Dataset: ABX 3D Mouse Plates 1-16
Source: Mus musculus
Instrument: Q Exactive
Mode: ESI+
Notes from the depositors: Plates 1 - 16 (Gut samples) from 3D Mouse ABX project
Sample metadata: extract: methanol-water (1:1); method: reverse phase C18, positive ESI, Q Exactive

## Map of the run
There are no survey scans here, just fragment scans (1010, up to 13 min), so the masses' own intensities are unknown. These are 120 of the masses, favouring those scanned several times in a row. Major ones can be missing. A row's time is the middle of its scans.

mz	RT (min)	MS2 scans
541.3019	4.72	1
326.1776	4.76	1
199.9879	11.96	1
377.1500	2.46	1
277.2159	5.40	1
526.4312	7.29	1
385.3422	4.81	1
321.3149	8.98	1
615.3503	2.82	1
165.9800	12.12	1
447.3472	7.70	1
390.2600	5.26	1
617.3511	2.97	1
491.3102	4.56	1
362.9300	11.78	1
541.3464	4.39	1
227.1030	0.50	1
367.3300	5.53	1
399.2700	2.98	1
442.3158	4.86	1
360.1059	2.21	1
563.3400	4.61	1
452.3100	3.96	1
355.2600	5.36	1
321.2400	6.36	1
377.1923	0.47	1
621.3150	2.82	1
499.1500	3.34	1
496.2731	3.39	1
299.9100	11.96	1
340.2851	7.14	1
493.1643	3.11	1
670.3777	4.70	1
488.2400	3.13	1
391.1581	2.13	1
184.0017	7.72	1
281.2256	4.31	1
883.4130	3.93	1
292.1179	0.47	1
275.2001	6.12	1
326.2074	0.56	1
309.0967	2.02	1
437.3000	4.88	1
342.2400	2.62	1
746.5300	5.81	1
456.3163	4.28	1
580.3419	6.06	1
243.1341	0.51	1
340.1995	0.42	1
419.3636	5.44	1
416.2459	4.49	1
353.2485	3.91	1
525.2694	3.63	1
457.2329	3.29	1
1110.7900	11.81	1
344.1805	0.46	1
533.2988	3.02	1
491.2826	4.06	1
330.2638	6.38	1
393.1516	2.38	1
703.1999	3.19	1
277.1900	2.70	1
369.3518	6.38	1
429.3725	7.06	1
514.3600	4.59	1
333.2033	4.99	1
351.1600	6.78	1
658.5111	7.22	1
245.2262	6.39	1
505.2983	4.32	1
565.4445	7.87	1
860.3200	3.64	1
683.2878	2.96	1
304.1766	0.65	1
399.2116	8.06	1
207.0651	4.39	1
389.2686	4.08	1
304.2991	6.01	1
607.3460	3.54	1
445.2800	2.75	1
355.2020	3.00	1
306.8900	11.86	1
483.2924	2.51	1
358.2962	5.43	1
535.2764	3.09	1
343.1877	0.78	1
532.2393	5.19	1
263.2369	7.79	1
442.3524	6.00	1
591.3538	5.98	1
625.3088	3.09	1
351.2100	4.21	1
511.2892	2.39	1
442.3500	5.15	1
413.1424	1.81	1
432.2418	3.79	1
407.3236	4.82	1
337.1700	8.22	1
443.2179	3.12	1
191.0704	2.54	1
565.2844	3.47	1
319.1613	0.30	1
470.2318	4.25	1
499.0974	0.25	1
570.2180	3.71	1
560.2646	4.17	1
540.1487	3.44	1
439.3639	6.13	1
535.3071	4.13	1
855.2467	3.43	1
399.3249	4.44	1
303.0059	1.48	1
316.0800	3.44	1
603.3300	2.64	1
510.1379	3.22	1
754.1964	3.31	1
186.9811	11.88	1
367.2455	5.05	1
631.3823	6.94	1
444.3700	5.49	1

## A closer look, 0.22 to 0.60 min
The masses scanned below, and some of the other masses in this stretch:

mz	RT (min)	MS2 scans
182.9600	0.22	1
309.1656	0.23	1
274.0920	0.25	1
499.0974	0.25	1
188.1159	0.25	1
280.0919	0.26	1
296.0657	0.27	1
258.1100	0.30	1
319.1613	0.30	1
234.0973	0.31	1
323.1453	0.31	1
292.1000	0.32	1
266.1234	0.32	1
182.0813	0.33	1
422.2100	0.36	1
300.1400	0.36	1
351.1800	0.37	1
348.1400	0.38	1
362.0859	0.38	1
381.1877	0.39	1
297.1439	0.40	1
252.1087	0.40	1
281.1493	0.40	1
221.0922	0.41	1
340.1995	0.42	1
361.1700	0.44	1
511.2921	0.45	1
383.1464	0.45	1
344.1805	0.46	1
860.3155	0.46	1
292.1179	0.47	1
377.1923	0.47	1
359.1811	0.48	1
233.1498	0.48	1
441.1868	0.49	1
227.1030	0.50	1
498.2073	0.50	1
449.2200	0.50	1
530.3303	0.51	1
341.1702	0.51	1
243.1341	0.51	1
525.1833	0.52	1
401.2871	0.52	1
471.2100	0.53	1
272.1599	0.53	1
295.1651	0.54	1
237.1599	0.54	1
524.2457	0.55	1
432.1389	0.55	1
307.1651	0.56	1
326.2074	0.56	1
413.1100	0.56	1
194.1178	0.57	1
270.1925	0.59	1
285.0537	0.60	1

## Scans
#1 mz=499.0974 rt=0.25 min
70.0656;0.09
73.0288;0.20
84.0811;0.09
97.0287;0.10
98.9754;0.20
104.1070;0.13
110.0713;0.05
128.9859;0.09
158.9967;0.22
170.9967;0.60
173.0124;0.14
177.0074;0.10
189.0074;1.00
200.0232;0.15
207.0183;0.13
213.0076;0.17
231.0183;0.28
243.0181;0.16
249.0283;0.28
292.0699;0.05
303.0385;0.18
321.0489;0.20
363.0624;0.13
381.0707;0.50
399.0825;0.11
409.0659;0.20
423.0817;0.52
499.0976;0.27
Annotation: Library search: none. No confident formula. Low-mass fragments fit 110.0713 C5H8N3+, 104.1070 C5H14NO+, 97.0287 C5H5O2+, 84.0811 C5H10N+, 73.0288 C3H5O2+, 70.0656 C4H8N+.

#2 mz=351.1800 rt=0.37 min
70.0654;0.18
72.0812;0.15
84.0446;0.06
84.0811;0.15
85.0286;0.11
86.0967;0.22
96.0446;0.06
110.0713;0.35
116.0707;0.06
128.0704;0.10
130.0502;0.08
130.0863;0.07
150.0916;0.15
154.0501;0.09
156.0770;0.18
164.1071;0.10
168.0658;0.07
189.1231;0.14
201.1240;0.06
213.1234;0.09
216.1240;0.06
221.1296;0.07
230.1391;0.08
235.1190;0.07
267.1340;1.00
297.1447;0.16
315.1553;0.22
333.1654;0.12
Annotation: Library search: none. No confident formula. Low-mass fragments fit 164.1071 C10H14NO+, 156.0770 C6H10N3O2+, 150.0916 C9H12NO+, 130.0863 C6H12NO2+, 130.0502 C5H8NO3+, 116.0707 C5H10NO2+, 110.0713 C5H8N3+, 96.0446 C5H6NO+, 86.0967 C5H12N+, 85.0286 C4H5O2+, 84.0811 C5H10N+, 84.0446 C4H6NO+, 72.0812 C4H10N+, 70.0654 C4H8N+. Possible markers: 110.0713 (histidine immonium), 86.0967 (leucine or isoleucine immonium), 84.0811 (lysine or pipecolate immonium).

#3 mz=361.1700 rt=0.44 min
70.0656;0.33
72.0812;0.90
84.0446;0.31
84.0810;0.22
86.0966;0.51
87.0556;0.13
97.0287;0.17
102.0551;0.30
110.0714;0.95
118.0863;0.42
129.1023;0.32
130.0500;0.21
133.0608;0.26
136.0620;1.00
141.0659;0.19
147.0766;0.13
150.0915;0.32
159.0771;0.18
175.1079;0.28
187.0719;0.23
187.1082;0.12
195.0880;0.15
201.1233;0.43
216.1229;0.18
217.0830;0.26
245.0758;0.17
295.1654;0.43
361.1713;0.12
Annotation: Best ion formula, uncertain: C14H25N4O7+. This scan alone may not settle the call.
Fragment ions:
- m/z 361.1713 C14H25N4O7+ (precursor)
- m/z 217.0830 C8H13N2O5+
- m/z 216.1229 C10H18NO4+
- m/z 201.1233 C9H17N2O3+
- m/z 195.0880 C8H11N4O2+
- m/z 187.1082 C8H15N2O3+
- m/z 187.0719 C7H11N2O4+
- m/z 175.1079 C7H15N2O3+
- m/z 159.0771 C6H11N2O3+
- m/z 150.0915 C9H12NO+
- m/z 147.0766 C5H11N2O3+
- m/z 141.0659 C6H9N2O2+
- m/z 133.0608 C4H9N2O3+
- m/z 130.0500 C5H8NO3+
- m/z 129.1023 C6H13N2O+
- m/z 118.0863 C5H12NO2+
- m/z 110.0714 C5H8N3+
- m/z 102.0551 C4H8NO2+
- m/z 97.0287 C5H5O2+
- m/z 87.0556 C3H7N2O+
- m/z 86.0966 C5H12N+
- m/z 84.0810 C5H10N+
- m/z 84.0446 C4H6NO+
- m/z 72.0812 C4H10N+
- m/z 70.0656 C4H8N+

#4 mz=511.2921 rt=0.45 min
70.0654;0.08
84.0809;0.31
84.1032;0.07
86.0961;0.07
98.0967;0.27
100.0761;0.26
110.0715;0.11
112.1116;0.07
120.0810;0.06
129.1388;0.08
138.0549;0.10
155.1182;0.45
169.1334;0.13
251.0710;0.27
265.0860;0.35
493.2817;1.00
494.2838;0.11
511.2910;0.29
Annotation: C28H39N4O5+; most likely C28H38N4O5 as [M+H]+. No structure assigned.
Fragment ions:
- m/z 511.2910 C28H39N4O5+ (precursor)
- m/z 493.2817 C28H37N4O4+
- m/z 265.0860 C17H13O3+
- m/z 251.0710 C16H11O3+
- m/z 169.1334 C9H17N2O+
- m/z 155.1182 C8H15N2O+
- m/z 138.0549 C7H8NO2+
- m/z 129.1388 C7H17N2+
- m/z 120.0810 C8H10N+
- m/z 112.1116 C7H14N+
- m/z 110.0715 C5H8N3+
- m/z 100.0761 C5H10NO+
- m/z 98.0967 C6H12N+
- m/z 86.0961 C5H12N+
- m/z 84.0809 C5H10N+
- m/z 70.0654 C4H8N+

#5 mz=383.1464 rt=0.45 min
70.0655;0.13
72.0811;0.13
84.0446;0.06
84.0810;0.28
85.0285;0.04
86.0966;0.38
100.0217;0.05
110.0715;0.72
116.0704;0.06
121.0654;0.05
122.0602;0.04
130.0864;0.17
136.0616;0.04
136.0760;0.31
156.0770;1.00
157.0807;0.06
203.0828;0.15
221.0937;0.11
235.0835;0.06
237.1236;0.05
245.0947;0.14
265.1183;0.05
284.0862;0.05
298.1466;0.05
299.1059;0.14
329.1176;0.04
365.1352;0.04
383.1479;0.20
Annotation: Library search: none. No confident formula. Mass differences fit C6H10O5 to 221.0937, C6H12O6 to 203.0828. Low-mass fragments fit 156.0770 C6H10N3O2+, 136.0760 C8H10NO+, 130.0864 C6H12NO2+, 116.0704 C5H10NO2+, 110.0715 C5H8N3+, 86.0966 C5H12N+, 84.0810 C5H10N+, 84.0446 C4H6NO+, 72.0811 C4H10N+, 70.0655 C4H8N+. Possible markers: 136.0760 (tyrosine immonium), 110.0715 (histidine immonium), 86.0966 (leucine or isoleucine immonium).

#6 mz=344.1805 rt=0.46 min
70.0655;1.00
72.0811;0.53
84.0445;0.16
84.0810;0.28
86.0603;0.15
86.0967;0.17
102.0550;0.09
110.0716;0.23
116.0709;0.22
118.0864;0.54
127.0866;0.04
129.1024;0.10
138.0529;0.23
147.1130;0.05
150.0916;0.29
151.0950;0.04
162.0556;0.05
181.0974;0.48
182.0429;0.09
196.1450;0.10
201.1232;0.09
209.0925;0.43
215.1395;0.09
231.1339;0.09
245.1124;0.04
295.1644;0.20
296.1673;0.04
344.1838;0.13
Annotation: [M+H]+ of C15H25N3O6; probably Glu-Val-Pro, CC(C)C(NC(=O)C(N)CCC(=O)O)C(=O)N1CCCC1C(=O)O or a near isomer.
Fragment ions:
- m/z 344.1838 C15H26N3O6+ (precursor)
- m/z 231.1339 C10H19N2O4+
- m/z 215.1395 C10H19N2O3+
- m/z 209.0925 C10H13N2O3+
- m/z 201.1232 C9H17N2O3+
- m/z 196.1450 C10H18N3O+
- m/z 181.0974 C9H13N2O2+
- m/z 162.0556 C9H8NO2+
- m/z 150.0916 C9H12NO+
- m/z 147.1130 C6H15N2O2+
- m/z 129.1024 C6H13N2O+
- m/z 127.0866 C6H11N2O+
- m/z 118.0864 C5H12NO2+
- m/z 116.0709 C5H10NO2+
- m/z 110.0716 C5H8N3+
- m/z 102.0550 C4H8NO2+
- m/z 86.0967 C5H12N+
- m/z 86.0603 C4H8NO+
- m/z 84.0810 C5H10N+
- m/z 84.0445 C4H6NO+
- m/z 72.0811 C4H10N+
- m/z 70.0655 C4H8N+

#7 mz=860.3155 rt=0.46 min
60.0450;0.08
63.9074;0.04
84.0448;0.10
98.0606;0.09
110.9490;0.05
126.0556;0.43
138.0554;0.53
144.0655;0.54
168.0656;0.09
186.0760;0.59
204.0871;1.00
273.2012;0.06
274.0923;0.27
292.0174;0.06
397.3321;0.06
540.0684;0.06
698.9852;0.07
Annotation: Tentatively CC(=O)NC1C(OCC2OC(O)C(NC(C)=O)C(OC3OC(COC4(C(=O)O)CC(O)C(NC(C)=O)C(C(O)C(O)CO)O4)C(O)C(O)C3O)C2O)OC(CO)C(O)C1O or a related isomer (C33H55N3O24, [M+H-H2O]+). Class: Organooxygen compounds.
Fragment ions:
- m/z 540.0684 C14H22NO21+
- m/z 397.3321 C24H45O4+
- m/z 274.0923 C11H16NO7+
- m/z 204.0871 C8H14NO5+
- m/z 186.0760 C8H12NO4+
- m/z 168.0656 C8H10NO3+
- m/z 144.0655 C6H10NO3+
- m/z 138.0554 C7H8NO2+
- m/z 126.0556 C6H8NO2+
- m/z 98.0606 C5H8NO+
- m/z 84.0448 C4H6NO+
- m/z 60.0450 C2H6NO+

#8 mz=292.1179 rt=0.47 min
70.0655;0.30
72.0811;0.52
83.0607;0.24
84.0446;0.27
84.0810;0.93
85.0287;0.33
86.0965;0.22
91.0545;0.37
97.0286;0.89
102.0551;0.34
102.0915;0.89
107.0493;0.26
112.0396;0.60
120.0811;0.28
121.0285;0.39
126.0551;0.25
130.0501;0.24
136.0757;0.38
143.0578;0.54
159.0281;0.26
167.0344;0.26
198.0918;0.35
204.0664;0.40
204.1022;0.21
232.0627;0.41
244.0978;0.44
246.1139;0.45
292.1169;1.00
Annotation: Best ion formula, uncertain: C15H18NO5+. This spectrum alone may not be enough to confirm it.
Fragment ions:
- m/z 292.1169 C15H18NO5+ (precursor)
- m/z 246.1139 C14H16NO3+
- m/z 244.0978 C14H14NO3+
- m/z 204.1022 C12H14NO2+
- m/z 204.0664 C11H10NO3+
- m/z 198.0918 C13H12NO+
- m/z 167.0344 C8H7O4+
- m/z 159.0281 C6H7O5+
- m/z 136.0757 C8H10NO+
- m/z 130.0501 C5H8NO3+
- m/z 126.0551 C6H8NO2+
- m/z 121.0285 C7H5O2+
- m/z 120.0811 C8H10N+
- m/z 112.0396 C5H6NO2+
- m/z 107.0493 C7H7O+
- m/z 102.0915 C5H12NO+
- m/z 102.0551 C4H8NO2+
- m/z 97.0286 C5H5O2+
- m/z 91.0545 C7H7+
- m/z 86.0965 C5H12N+
- m/z 85.0287 C4H5O2+
- m/z 84.0810 C5H10N+
- m/z 84.0446 C4H6NO+
- m/z 72.0811 C4H10N+
- m/z 70.0655 C4H8N+

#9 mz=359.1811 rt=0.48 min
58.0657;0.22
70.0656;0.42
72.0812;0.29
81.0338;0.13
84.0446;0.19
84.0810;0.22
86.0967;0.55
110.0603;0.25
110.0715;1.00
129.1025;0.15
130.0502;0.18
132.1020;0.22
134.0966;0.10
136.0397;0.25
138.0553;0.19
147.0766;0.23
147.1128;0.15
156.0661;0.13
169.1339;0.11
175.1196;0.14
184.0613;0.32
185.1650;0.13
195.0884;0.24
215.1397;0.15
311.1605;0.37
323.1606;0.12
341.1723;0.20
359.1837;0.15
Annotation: Ion formula C16H27N2O7+; adduct and structure open.
Fragment ions:
- m/z 359.1837 C16H27N2O7+ (precursor)
- m/z 341.1723 C16H25N2O6+
- m/z 323.1606 C16H23N2O5+
- m/z 311.1605 C15H23N2O5+
- m/z 215.1397 C10H19N2O3+
- m/z 195.0884 C10H13NO3+•
- m/z 185.1650 C10H21N2O+
- m/z 184.0613 C8H10NO4+
- m/z 169.1339 C9H17N2O+
- m/z 156.0661 C7H10NO3+
- m/z 147.1128 C6H15N2O2+
- m/z 147.0766 C5H11N2O3+
- m/z 138.0553 C7H8NO2+
- m/z 136.0397 C7H6NO2+
- m/z 134.0966 C9H12N+
- m/z 132.1020 C6H14NO2+
- m/z 130.0502 C5H8NO3+
- m/z 129.1025 C6H13N2O+
- m/z 110.0603 C6H8NO+
- m/z 86.0967 C5H12N+
- m/z 84.0810 C5H10N+
- m/z 84.0446 C4H6NO+
- m/z 81.0338 C5H5O+
- m/z 72.0812 C4H10N+
- m/z 70.0656 C4H8N+
- m/z 58.0657 C3H8N+

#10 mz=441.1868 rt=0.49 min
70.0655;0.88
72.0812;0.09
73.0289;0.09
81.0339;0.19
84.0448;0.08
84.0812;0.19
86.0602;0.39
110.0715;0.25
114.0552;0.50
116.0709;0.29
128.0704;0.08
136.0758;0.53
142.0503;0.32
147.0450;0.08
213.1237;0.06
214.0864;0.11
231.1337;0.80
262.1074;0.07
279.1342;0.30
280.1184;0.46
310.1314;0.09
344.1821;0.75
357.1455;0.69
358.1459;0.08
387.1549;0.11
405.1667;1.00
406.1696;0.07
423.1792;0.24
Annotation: Best ion formula, uncertain: C20H29N2O9+.
Fragment ions:
- m/z 405.1667 C20H25N2O7+
- m/z 387.1549 C20H23N2O6+
- m/z 357.1455 C19H21N2O5+
- m/z 344.1821 C17H28O7+•
- m/z 280.1184 C14H18NO5+
- m/z 279.1342 C14H19N2O4+
- m/z 262.1074 C14H16NO4+
- m/z 231.1337 C10H19N2O4+
- m/z 214.0864 C13H12NO2+
- m/z 213.1237 C10H17N2O3+
- m/z 147.0450 C9H7O2+
- m/z 142.0503 C6H8NO3+
- m/z 136.0758 C8H10NO+
- m/z 128.0704 C6H10NO2+
- m/z 116.0709 C5H10NO2+
- m/z 114.0552 C5H8NO2+
- m/z 86.0602 C4H8NO+
- m/z 84.0812 C5H10N+
- m/z 84.0448 C4H6NO+
- m/z 81.0339 C5H5O+
- m/z 73.0289 C3H5O2+
- m/z 72.0812 C4H10N+
- m/z 70.0655 C4H8N+
Chance of each structure for C20H28N2O9 [M+H]+:
- NC(Cc1ccc(O)cc1)C(=O)N1CCCC1C(=O)OCC1OC(O)C(O)C(O)C1O: 0.20
- something else: 0.80

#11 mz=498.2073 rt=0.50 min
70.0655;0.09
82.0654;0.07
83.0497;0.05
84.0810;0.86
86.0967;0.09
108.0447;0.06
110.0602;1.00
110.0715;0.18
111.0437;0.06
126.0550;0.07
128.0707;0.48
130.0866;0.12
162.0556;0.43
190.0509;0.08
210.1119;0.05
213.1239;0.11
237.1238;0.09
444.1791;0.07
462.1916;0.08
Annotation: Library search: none. Ranked ion formulas (unconfirmed): C22H32N3O10+, score 0.08. Low-mass fragments fit 130.0866 C6H12NO2+, 128.0707 C6H10NO2+, 126.0550 C6H8NO2+, 110.0715 C5H8N3+, 110.0602 C6H8NO+, 108.0447 C6H6NO+, 86.0967 C5H12N+, 84.0810 C5H10N+, 82.0654 C5H8N+, 70.0655 C4H8N+. Possible markers: 110.0715 (histidine immonium), 84.0810 (lysine or pipecolate immonium).

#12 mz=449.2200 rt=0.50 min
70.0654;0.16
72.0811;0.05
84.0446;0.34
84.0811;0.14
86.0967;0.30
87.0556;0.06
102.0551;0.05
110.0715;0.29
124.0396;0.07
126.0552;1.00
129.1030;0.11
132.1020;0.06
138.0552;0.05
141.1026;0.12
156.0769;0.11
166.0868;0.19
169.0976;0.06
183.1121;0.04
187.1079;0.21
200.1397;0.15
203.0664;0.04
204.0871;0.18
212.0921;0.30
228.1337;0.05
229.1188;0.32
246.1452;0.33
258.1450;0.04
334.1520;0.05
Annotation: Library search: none. Ranked ion formulas (unconfirmed): C22H30FN4O5+, score 0.83. The first would be C22H29FN4O5 as [M+H]+. Assuming C22H30FN4O5+: peaks explained: 258.1450 C11H20N3O4+, 246.1452 C10H20N3O4+, 229.1188 C10H17N2O4+, 228.1337 C10H18N3O3+, 212.0921 C10H14NO4+, 204.0871 C8H14NO5+, 203.0664 C7H11N2O5+, 200.1397 C9H18N3O2+, 187.1079 C8H15N2O3+, 156.0769 C6H10N3O2+, 141.1026 C7H13N2O+, 138.0552 C7H8NO2+, 132.1020 C6H14NO2+, 129.1030 C6H13N2O+, 126.0552 C6H8NO2+, 124.0396 C6H6NO2+, 110.0715 C5H8N3+, 102.0551 C4H8NO2+, 87.0556 C3H7N2O+, 86.0967 C5H12N+, 84.0811 C5H10N+, 84.0446 C4H6NO+, 72.0811 C4H10N+, 70.0654 C4H8N+.

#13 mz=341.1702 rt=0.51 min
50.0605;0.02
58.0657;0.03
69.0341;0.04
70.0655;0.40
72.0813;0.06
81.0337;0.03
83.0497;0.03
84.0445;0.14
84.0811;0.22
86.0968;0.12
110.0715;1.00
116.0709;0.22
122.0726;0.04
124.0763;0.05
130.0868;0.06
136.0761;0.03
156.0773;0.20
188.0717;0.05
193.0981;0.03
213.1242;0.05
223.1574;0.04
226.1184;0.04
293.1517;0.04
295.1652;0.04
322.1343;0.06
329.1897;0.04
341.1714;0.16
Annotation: Best ion formula, uncertain: C16H25N2O6+.

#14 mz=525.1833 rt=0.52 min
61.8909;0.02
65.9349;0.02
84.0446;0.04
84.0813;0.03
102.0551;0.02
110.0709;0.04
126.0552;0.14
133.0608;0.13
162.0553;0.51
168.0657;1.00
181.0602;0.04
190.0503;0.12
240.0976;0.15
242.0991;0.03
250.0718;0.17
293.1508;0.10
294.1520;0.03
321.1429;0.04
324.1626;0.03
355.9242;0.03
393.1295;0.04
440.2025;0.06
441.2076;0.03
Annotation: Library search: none. No confident formula. Low-mass fragments fit 168.0657 C8H10NO3+, 126.0552 C6H8NO2+.

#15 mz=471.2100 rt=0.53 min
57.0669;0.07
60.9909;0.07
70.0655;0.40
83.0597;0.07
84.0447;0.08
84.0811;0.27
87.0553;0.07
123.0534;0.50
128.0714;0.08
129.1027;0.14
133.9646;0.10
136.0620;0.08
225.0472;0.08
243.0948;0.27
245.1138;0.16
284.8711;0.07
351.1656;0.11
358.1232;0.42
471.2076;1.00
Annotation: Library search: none. No confident formula. Low-mass fragments fit 136.0620 C5H6N5+, 129.1027 C6H13N2O+, 128.0714 C6H10NO2+, 87.0553 C3H7N2O+, 84.0811 C5H10N+, 84.0447 C4H6NO+, 70.0655 C4H8N+. Possible markers: 136.0620 (protonated adenine), 84.0811 (lysine or pipecolate immonium), 84.0447 (glutamate or glutamine fragment).

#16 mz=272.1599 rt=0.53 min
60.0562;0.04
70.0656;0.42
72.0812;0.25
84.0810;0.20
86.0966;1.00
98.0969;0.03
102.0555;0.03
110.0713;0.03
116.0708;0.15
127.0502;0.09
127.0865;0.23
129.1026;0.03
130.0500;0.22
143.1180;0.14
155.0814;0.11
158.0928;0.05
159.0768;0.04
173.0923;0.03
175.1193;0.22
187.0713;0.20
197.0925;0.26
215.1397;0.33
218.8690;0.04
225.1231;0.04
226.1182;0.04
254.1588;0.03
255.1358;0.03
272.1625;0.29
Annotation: Best ion formula, uncertain: C12H22N3O4+.
Fragment ions:
- m/z 272.1625 C12H22N3O4+ (precursor)
- m/z 225.1231 C11H17N2O3+
- m/z 215.1397 C10H19N2O3+
- m/z 197.0925 C9H13N2O3+
- m/z 187.0713 C7H11N2O4+
- m/z 159.0768 C6H11N2O3+
- m/z 158.0928 C6H12N3O2+
- m/z 155.0814 C7H11N2O2+
- m/z 143.1180 C7H15N2O+
- m/z 130.0500 C5H8NO3+
- m/z 127.0865 C6H11N2O+
- m/z 127.0502 C5H7N2O2+
- m/z 116.0708 C5H10NO2+
- m/z 86.0966 C5H12N+
- m/z 84.0810 C5H10N+
- m/z 72.0812 C4H10N+
- m/z 70.0656 C4H8N+

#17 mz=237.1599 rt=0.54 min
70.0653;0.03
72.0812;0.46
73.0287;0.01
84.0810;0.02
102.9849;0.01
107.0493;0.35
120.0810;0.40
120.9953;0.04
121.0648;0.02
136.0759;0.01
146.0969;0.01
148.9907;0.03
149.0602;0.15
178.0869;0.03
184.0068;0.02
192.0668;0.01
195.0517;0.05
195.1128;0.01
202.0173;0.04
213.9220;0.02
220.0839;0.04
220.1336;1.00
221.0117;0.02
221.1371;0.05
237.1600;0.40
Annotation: Tentatively N-(4-aminobutyl)-3-(4-hydroxyphenyl)propanimidic acid, NCCCCNC(=O)CCc1ccc(O)cc1 (C13H20N2O2, [M+H]+).
Fragment ions:
- m/z 237.1600 C13H21N2O2+ (precursor)
- m/z 220.1336 C13H18NO2+
- m/z 149.0602 C9H9O2+
- m/z 120.0810 C8H10N+
- m/z 107.0493 C7H7O+
- m/z 72.0812 C4H10N+
Chance of each structure for C13H20N2O2 [M+H]+:
- N-(4-aminobutyl)-3-(4-hydroxyphenyl)propanimidic acid, NCCCCNC(=O)CCc1ccc(O)cc1: 0.63
- N-(4-aminobutyl)-3-(2-hydroxyphenyl)propanamide, NCCCCNC(=O)CCc1ccccc1O: 0.03
- something else: 0.34

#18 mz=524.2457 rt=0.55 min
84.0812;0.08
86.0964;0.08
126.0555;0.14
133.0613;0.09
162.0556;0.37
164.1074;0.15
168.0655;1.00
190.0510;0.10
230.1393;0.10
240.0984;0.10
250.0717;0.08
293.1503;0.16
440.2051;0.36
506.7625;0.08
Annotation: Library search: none. No confident formula. Low-mass fragments fit 164.1074 C10H14NO+, 126.0555 C6H8NO2+, 86.0964 C5H12N+, 84.0812 C5H10N+.

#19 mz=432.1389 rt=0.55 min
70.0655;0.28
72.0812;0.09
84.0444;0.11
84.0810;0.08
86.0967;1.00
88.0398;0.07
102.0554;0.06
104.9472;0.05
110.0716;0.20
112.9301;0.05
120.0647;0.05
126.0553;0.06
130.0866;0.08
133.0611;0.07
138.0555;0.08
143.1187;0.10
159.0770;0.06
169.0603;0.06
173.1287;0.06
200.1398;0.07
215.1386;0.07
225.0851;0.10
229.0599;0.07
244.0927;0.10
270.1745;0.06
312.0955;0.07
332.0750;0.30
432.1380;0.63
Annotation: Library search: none. No confident formula. Low-mass fragments fit 173.1287 C8H17N2O2+, 159.0770 C6H11N2O3+, 143.1187 C7H15N2O+, 138.0555 C7H8NO2+, 130.0866 C6H12NO2+, 126.0553 C6H8NO2+, 110.0716 C5H8N3+, 102.0554 C4H8NO2+, 88.0398 C3H6NO2+, 86.0967 C5H12N+, 84.0810 C5H10N+, 84.0444 C4H6NO+, 72.0812 C4H10N+, 70.0655 C4H8N+. Possible markers: 110.0716 (histidine immonium), 86.0967 (leucine or isoleucine immonium), 70.0655 (proline immonium).

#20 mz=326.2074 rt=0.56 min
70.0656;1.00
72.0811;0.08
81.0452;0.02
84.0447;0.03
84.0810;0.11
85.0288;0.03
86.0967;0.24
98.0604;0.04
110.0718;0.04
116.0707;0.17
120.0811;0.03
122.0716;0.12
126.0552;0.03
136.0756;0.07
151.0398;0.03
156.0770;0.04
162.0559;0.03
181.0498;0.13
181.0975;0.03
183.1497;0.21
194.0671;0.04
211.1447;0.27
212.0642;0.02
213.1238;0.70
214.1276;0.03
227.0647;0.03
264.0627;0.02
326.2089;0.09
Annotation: Tentatively Ile-Pro-Pro, CCC(C)C(N)C(=O)N1CCCC1C(=O)N1CCCC1C(=O)O or a related isomer (C16H27N3O4, [M+H]+). Class: Polypeptides.
Fragment ions:
- m/z 326.2089 C16H28N3O4+ (precursor)
- m/z 213.1238 C10H17N2O3+
- m/z 211.1447 C11H19N2O2+
- m/z 183.1497 C10H19N2O+
- m/z 181.0498 C9H9O4+
- m/z 156.0770 C6H10N3O2+
- m/z 136.0756 C8H10NO+
- m/z 122.0716 C6H8N3+
- m/z 116.0707 C5H10NO2+
- m/z 86.0967 C5H12N+
- m/z 84.0810 C5H10N+
- m/z 72.0811 C4H10N+
- m/z 70.0656 C4H8N+

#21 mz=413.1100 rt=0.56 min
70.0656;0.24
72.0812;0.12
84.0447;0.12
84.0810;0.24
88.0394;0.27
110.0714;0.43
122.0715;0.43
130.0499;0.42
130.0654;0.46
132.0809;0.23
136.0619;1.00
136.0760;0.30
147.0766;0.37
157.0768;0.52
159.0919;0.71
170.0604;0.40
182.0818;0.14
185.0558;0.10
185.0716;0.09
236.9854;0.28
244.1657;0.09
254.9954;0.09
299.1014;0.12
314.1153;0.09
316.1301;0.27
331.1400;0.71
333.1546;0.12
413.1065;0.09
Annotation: C16H21N4O7S+; most likely C16H20N4O7S as [M+H]+. No structure assigned. Class: Carboxylic acids and derivatives.
Fragment ions:
- m/z 331.1400 C16H19N4O4+
- m/z 316.1301 C16H18N3O4+
- m/z 314.1153 C16H16N3O4+
- m/z 254.9954 C10H7O6S+
- m/z 185.0558 C7H9N2O4+
- m/z 182.0818 C9H12NO3+
- m/z 159.0919 C10H11N2+
- m/z 157.0768 C10H9N2+
- m/z 147.0766 C5H11N2O3+
- m/z 136.0760 C8H10NO+
- m/z 132.0809 C9H10N+
- m/z 130.0654 C9H8N+
- m/z 130.0499 C5H8NO3+
- m/z 122.0715 C6H8N3+
- m/z 110.0714 C5H8N3+
- m/z 88.0394 C3H6NO2+
- m/z 84.0810 C5H10N+
- m/z 84.0447 C4H6NO+
- m/z 72.0812 C4H10N+
- m/z 70.0656 C4H8N+
Chance of each structure for C16H20N4O7S [M+H]+:
- NC(=O)CCC(NC(=O)C(Cc1c[nH]c2ccccc12)NS(=O)(=O)O)C(=O)O (in silico): 0.15
- NC(=O)CCC(NC(=O)C(N)Cc1cn(S(=O)(=O)O)c2ccccc12)C(=O)O (in silico): 0.03
- something else: 0.82

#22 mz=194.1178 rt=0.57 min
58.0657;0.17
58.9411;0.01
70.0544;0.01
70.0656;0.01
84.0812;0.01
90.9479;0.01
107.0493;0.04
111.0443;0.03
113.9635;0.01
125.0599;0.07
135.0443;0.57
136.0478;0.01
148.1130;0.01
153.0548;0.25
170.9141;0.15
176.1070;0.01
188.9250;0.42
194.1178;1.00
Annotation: Tentatively (4-carboxyphenyl)methyl-trimethylazanium, C[N+](C)(C)Cc1ccc(C(=O)O)cc1 or a related isomer (C11H16NO2, [M]+).

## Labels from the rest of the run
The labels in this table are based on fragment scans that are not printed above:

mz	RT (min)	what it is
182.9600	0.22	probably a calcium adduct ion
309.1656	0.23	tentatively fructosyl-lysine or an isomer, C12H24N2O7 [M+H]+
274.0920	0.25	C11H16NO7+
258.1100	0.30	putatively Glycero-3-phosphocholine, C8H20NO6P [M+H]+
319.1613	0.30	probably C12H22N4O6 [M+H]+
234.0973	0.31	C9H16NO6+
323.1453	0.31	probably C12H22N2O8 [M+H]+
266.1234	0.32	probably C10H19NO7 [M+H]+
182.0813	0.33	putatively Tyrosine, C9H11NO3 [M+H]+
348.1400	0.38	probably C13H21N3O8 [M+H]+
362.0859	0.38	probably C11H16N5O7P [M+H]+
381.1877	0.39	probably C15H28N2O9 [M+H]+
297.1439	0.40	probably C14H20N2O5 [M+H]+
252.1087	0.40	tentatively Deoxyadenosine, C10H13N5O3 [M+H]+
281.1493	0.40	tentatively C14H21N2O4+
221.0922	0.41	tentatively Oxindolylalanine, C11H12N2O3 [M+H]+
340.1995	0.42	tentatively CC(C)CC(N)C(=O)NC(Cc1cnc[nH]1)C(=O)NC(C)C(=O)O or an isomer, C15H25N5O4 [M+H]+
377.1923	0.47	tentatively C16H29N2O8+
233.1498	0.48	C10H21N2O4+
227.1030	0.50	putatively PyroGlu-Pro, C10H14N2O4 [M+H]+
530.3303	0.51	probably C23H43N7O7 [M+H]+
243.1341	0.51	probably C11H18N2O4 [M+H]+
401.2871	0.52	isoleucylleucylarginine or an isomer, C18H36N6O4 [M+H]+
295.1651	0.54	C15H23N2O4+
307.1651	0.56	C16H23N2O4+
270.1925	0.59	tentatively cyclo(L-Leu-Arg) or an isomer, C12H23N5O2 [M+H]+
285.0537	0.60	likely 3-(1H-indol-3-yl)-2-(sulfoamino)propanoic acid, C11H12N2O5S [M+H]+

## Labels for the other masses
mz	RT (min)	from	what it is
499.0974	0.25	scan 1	unknown
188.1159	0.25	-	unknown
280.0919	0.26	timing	probably [M+Na]+ of the molecule that gives 258.1100 (putatively Glycero-3-phosphocholine)
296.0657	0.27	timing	probably [M+K]+ of the molecule that gives 258.1100 (putatively Glycero-3-phosphocholine)
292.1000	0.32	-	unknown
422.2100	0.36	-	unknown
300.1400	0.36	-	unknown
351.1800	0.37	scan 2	unknown
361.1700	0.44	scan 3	tentatively C14H25N4O7+
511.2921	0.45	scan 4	probably C28H38N4O5 [M+H]+
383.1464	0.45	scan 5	unknown
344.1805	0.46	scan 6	likely Glu-Val-Pro or an isomer, C15H25N3O6 [M+H]+
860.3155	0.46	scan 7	tentatively CC(=O)NC1C(OCC2OC(O)C(NC(C)=O)C(OC3OC(COC4(C(=O)O)CC(O)C(NC(C)=O)C(C(O)C(O)CO)O4)C(O)C(O)C3O)C2O)OC(CO)C(O)C1O or an isomer, C33H55N3O24 [M+H-H2O]+
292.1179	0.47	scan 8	tentatively C15H18NO5+
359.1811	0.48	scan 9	C16H27N2O7+
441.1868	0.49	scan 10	tentatively C20H29N2O9+
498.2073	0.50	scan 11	unknown
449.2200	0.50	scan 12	unknown
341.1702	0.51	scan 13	tentatively C16H25N2O6+
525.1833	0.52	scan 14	unknown
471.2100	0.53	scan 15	unknown
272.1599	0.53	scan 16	tentatively C12H22N3O4+
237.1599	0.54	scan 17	tentatively N-(4-aminobutyl)-3-(4-hydroxyphenyl)propanimidic acid, C13H20N2O2 [M+H]+
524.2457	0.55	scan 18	unknown
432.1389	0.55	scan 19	unknown
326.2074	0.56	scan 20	tentatively Ile-Pro-Pro or an isomer, C16H27N3O4 [M+H]+
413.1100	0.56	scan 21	probably C16H20N4O7S [M+H]+
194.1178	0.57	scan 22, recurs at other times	tentatively (4-carboxyphenyl)methyl-trimethylazanium or an isomer, C11H16NO2 [M]+, usually a lab contaminant (perhaps background, or a peak's tail)

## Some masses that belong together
- At 0.30 min, 3 masses probably come from one molecule, putatively Glycero-3-phosphocholine (C8H20NO6P): 258.1100 [M+H]+, 280.0919 [M+Na]+ and 296.0657 [M+K]+.